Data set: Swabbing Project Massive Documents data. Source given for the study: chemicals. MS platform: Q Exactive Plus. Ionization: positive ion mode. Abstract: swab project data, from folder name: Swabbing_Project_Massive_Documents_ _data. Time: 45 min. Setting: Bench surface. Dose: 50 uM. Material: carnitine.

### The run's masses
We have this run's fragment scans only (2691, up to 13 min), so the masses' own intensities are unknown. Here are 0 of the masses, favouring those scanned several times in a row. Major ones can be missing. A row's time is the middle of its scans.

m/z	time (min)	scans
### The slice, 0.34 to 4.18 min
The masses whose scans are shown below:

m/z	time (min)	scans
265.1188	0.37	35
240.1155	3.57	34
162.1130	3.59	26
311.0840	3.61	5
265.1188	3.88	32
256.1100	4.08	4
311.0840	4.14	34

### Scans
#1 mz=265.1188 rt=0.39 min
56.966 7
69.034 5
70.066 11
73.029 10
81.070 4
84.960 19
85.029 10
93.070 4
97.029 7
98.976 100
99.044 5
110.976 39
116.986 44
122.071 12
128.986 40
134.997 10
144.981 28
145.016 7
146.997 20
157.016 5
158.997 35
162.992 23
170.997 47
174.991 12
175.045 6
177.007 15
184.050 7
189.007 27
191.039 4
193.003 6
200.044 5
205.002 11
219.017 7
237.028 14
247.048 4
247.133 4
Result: Reads as calcium adduct ion (CaC7H21N4O4+).

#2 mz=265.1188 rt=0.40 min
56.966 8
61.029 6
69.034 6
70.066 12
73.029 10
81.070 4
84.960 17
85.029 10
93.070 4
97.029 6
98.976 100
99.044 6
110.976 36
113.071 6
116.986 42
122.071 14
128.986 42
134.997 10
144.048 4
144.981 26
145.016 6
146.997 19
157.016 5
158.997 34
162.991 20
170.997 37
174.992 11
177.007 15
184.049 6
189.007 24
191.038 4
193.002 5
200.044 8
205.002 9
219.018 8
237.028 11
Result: Reads as calcium adduct ion (CaC7H21N4O4+).

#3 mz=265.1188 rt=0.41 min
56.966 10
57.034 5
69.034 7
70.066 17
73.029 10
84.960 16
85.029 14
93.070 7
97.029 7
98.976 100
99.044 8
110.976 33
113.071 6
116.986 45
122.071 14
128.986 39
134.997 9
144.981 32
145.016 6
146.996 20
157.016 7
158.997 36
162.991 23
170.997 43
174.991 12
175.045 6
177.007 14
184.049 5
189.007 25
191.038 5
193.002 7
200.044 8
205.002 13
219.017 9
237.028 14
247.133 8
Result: Reads as calcium adduct ion (CaC7H21N4O4+).

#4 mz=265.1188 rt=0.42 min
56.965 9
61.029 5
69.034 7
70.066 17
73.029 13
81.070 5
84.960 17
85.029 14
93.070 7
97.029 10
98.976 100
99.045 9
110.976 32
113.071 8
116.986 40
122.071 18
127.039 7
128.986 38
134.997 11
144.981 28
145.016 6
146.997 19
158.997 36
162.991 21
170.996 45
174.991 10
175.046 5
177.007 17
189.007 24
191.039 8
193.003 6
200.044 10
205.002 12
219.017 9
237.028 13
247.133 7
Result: Reads as calcium adduct ion (CaC7H21N4O4+).

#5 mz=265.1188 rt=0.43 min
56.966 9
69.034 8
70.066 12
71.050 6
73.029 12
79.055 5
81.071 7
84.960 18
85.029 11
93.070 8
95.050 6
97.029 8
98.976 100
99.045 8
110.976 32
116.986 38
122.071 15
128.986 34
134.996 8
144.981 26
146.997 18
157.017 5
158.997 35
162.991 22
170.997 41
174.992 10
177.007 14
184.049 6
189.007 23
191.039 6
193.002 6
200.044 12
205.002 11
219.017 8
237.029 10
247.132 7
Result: Reads as calcium adduct ion (CaC7H21N4O4+).

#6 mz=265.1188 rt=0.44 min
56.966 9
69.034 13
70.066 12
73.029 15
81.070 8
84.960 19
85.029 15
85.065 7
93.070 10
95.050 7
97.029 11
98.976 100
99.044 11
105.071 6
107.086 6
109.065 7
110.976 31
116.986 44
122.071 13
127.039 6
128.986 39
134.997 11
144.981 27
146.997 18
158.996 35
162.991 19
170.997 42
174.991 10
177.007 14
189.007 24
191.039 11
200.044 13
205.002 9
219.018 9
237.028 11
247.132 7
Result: Reads as calcium adduct ion (CaC7H21N4O4+).

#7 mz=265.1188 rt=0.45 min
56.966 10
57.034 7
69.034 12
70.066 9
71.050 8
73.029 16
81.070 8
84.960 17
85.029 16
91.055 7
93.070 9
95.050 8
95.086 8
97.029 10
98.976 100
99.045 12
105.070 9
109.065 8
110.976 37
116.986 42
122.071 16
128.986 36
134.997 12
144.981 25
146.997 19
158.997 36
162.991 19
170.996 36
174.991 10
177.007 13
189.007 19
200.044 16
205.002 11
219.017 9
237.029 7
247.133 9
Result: Reads as calcium adduct ion (CaC7H21N4O4+).

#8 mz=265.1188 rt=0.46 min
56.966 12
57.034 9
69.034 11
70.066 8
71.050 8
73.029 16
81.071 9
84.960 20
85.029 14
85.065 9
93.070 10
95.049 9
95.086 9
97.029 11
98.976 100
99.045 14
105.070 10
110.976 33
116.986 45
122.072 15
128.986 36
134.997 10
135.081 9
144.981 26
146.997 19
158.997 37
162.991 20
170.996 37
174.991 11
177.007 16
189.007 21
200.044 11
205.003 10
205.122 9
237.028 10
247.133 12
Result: Reads as calcium adduct ion (CaC7H21N4O4+).

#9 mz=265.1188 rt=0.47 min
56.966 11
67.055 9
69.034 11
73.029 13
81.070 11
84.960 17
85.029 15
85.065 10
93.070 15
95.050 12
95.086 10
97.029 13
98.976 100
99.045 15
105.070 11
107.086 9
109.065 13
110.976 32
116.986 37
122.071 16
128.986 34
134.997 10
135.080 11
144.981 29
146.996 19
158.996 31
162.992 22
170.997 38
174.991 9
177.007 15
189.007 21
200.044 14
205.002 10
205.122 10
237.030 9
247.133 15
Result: Composition C13H17N2O4+; not identified further. This scan alone may not settle the call. Much of the strong signal is not assigned to this ion.

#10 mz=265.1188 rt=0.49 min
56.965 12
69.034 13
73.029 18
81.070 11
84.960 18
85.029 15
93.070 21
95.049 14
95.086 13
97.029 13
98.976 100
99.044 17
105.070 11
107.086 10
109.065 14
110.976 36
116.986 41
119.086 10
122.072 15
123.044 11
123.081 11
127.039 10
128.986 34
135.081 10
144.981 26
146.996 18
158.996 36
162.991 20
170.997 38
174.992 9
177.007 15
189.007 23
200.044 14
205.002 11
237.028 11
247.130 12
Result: Composition C13H17N2O4+; not identified further. This scan alone may not settle the call. Much of the strong signal is not assigned to this ion.

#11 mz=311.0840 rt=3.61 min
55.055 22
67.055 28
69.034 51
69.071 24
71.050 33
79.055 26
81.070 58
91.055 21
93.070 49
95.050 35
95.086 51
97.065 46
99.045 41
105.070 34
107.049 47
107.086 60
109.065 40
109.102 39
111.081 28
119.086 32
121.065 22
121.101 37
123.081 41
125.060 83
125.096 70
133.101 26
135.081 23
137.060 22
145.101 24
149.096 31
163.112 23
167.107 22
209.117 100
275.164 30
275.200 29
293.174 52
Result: Likely Sulfadimethoxine, COc1cc(NS(=O)(=O)c2ccc(N)cc2)nc(OC)n1 or a close isomer (C12H14N4O4S, [M+H]+). This scan alone may not settle the call.
Possible structures for C12H14N4O4S [M+H]+ (probability): Sulfadimethoxine, COc1cc(NS(=O)(=O)c2ccc(N)cc2)nc(OC)n1 (0.31); Sulfadoxine, COc1ncnc(NS(=O)(=O)c2ccc(N)cc2)c1OC (0.06); sulphamoprine, COc1cc(OC)nc(NS(=O)(=O)c2ccc(N)cc2)n1 (0.05); none of these (0.58)
Annotated peaks: m/z 55.055 C4H7+; m/z 67.055 C5H7+; m/z 69.034 C4H5O+; m/z 69.071 C5H9+; m/z 71.050 C4H7O+; m/z 79.055 C6H7+; m/z 81.070 C6H9+; m/z 91.055 C7H7+; m/z 93.070 C7H9+; m/z 95.050 C6H7O+; m/z 95.086 C7H11+; m/z 97.065 C6H9O+; m/z 99.045 C5H7O2+; m/z 105.070 C8H9+; m/z 107.049 C7H7O+; m/z 107.086 C8H11+; m/z 109.065 C7H9O+; m/z 109.102 C8H13+; m/z 111.081 C7H11O+; m/z 119.086 C9H11+; m/z 121.065 C8H9O+; m/z 121.101 C9H13+; m/z 123.081 C8H11O+; m/z 125.060 C7H9O2+; m/z 125.096 C8H13O+; m/z 133.101 C10H13+; m/z 135.081 C9H11O+; m/z 137.060 C8H9O2+; m/z 149.096 C10H13O+; m/z 167.107 C10H15O2+; m/z 209.117 C10H15N3O2+•

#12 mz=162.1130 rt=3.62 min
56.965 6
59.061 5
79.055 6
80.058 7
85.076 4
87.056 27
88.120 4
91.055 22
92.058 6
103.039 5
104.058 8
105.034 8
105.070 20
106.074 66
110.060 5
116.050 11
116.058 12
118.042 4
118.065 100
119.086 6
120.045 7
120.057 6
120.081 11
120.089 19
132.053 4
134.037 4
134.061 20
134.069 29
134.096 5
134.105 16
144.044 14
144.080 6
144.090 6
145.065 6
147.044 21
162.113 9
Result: Composition C7H16NO3+; not identified further. Much of the strong signal is not assigned to this ion.

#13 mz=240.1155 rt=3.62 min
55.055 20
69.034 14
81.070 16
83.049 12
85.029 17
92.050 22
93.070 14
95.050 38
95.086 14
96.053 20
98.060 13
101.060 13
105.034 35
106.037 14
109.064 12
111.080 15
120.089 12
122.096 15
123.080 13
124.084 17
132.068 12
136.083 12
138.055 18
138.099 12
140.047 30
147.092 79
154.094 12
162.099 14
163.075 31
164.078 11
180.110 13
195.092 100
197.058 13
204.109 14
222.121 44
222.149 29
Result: Low-mass fragments fit 147.092 C9H11N2+, 122.096 C8H12N+, 95.086 C7H11+, 93.070 C7H9+, 92.050 C6H6N+, 81.070 C6H9+, 55.055 C4H7+. No formula scored well. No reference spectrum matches.

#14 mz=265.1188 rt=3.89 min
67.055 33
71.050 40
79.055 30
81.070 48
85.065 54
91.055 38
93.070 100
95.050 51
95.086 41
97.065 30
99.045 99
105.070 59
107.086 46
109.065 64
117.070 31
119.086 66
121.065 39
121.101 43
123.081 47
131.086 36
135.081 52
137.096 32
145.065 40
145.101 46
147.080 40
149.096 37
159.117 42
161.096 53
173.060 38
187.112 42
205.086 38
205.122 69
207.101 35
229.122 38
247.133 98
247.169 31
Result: Likely Phenylacetylglutamine, NC(=O)CCC(NC(=O)Cc1ccccc1)C(=O)O (C13H16N2O4, [M+H]+). This scan alone may not settle the call.
Possible structures for C13H16N2O4 [M+H]+ (probability): Phenylacetylglutamine, NC(=O)CCC(NC(=O)Cc1ccccc1)C(=O)O (0.75); NC(=O)CCC(NC(=O)C=CC1=CC=CC1)C(=O)O (in silico) (0.03); none of these (0.22)
Annotated peaks: m/z 67.055 C5H7+; m/z 71.050 C4H7O+; m/z 79.055 C6H7+ (*c1ccccc1); m/z 81.070 C6H9+; m/z 85.065 C5H9O+; m/z 91.055 C7H7+ benzyl/tropylium; m/z 93.070 C7H9+ (*Cc1ccccc1); m/z 95.050 C6H7O+; m/z 95.086 C7H11+; m/z 97.065 C6H9O+; m/z 99.045 C5H7O2+; m/z 105.070 C8H9+; m/z 107.086 C8H11+; m/z 109.065 C7H9O+; m/z 117.070 C9H9+; m/z 119.086 C9H11+; m/z 121.065 C8H9O+ (*C(=O)Cc1ccccc1); m/z 121.101 C9H13+; m/z 123.081 C8H11O+; m/z 131.086 C10H11+; m/z 135.081 C9H11O+; m/z 137.096 C9H13O+; m/z 145.065 C10H9O+; m/z 145.101 C11H13+; m/z 147.080 C10H11O+; m/z 149.096 C10H13O+; m/z 159.117 C12H15+; m/z 161.096 C11H13O+; m/z 173.060 C11H9O2+; m/z 205.086 C12H13O3+; m/z 207.101 C12H15O3+

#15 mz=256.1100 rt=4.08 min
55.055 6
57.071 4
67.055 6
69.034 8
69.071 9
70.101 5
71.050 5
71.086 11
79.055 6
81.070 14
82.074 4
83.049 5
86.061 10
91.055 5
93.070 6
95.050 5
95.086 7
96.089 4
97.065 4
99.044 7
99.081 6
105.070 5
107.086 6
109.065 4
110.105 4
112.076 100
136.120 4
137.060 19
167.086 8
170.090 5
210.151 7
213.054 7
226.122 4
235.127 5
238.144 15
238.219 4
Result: Ion formula probably C13H19ClNO2+. The call may need more than this one scan.
Possible structures for C13H18ClNO2 [M+H]+ (probability): Radafaxine, CC1NC(C)(C)COC1(O)c1cccc(Cl)c1 (0.20); hydroxybupropion, CC(NC(C)(C)CO)C(=O)c1cccc(Cl)c1 (0.03); 2-(4-chlorophenyl)-3,5,5-trimethylmorpholin-2-ol, CC1NC(C)(C)COC1(O)c1ccc(Cl)cc1 (0.03); none of these (0.74)
Annotated peaks: m/z 55.055 C4H7+; m/z 67.055 C5H7+; m/z 69.034 C4H5O+; m/z 69.071 C5H9+; m/z 71.050 C4H7O+; m/z 71.086 C5H11+; m/z 79.055 C6H7+; m/z 81.070 C6H9+; m/z 83.049 C5H7O+; m/z 86.061 C4H8NO+; m/z 91.055 C7H7+; m/z 93.070 C7H9+; m/z 95.050 C6H7O+; m/z 95.086 C7H11+; m/z 97.065 C6H9O+; m/z 99.044 C5H7O2+; m/z 99.081 C6H11O+; m/z 105.070 C8H9+; m/z 107.086 C8H11+; m/z 109.065 C7H9O+; m/z 112.076 C6H10NO+; m/z 137.060 C8H9O2+

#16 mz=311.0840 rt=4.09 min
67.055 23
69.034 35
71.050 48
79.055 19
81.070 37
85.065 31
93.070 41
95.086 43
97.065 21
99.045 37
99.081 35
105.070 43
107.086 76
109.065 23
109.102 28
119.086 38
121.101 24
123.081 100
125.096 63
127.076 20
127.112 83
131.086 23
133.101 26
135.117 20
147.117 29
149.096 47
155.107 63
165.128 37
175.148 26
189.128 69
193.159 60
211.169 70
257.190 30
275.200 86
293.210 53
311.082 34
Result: Likely Sulfadimethoxine, COc1cc(NS(=O)(=O)c2ccc(N)cc2)nc(OC)n1 or a close isomer (C12H14N4O4S, [M+H]+). This scan alone may not settle the call.
Possible structures for C12H14N4O4S [M+H]+ (probability): Sulfadimethoxine, COc1cc(NS(=O)(=O)c2ccc(N)cc2)nc(OC)n1 (0.31); Sulfadoxine, COc1ncnc(NS(=O)(=O)c2ccc(N)cc2)c1OC (0.06); sulphamoprine, COc1cc(OC)nc(NS(=O)(=O)c2ccc(N)cc2)n1 (0.05); none of these (0.58)
Annotated peaks: m/z 67.055 C5H7+; m/z 69.034 C4H5O+; m/z 71.050 C4H7O+; m/z 79.055 C6H7+; m/z 81.070 C6H9+; m/z 85.065 C5H9O+; m/z 93.070 C7H9+; m/z 95.086 C7H11+; m/z 97.065 C6H9O+; m/z 99.045 C5H7O2+; m/z 99.081 C6H11O+; m/z 105.070 C8H9+; m/z 107.086 C8H11+; m/z 109.065 C7H9O+; m/z 109.102 C8H13+; m/z 119.086 C9H11+; m/z 121.101 C9H13+; m/z 123.081 C8H11O+; m/z 125.096 C8H13O+; m/z 127.076 C7H11O2+; m/z 131.086 C10H11+; m/z 133.101 C10H13+; m/z 135.117 C10H15+; m/z 149.096 C10H13O+; m/z 155.107 C9H15O2+; m/z 189.128 C11H15N3+•; m/z 311.082 C12H15N4O4S+ precursor

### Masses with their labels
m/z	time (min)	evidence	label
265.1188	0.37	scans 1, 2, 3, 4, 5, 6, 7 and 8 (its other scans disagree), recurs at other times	probably a calcium adduct ion (perhaps background, or a peak's tail)
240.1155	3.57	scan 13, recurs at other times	unassigned (perhaps background, or a peak's tail)
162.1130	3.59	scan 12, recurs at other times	probably C7H16NO3+ (the spectrum may be mixed) (perhaps background, or a peak's tail)
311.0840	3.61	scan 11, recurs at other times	likely Sulfadimethoxine or an isomer, C12H14N4O4S [M+H]+, often an added standard (perhaps background, or a peak's tail)
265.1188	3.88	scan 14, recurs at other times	likely Phenylacetylglutamine, C13H16N2O4 [M+H]+ (perhaps background, or a peak's tail)
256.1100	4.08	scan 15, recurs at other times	tentatively C13H19ClNO2+ (perhaps background, or a peak's tail)
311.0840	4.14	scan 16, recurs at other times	likely Sulfadimethoxine or an isomer, C12H14N4O4S [M+H]+, often an added standard (perhaps background, or a peak's tail)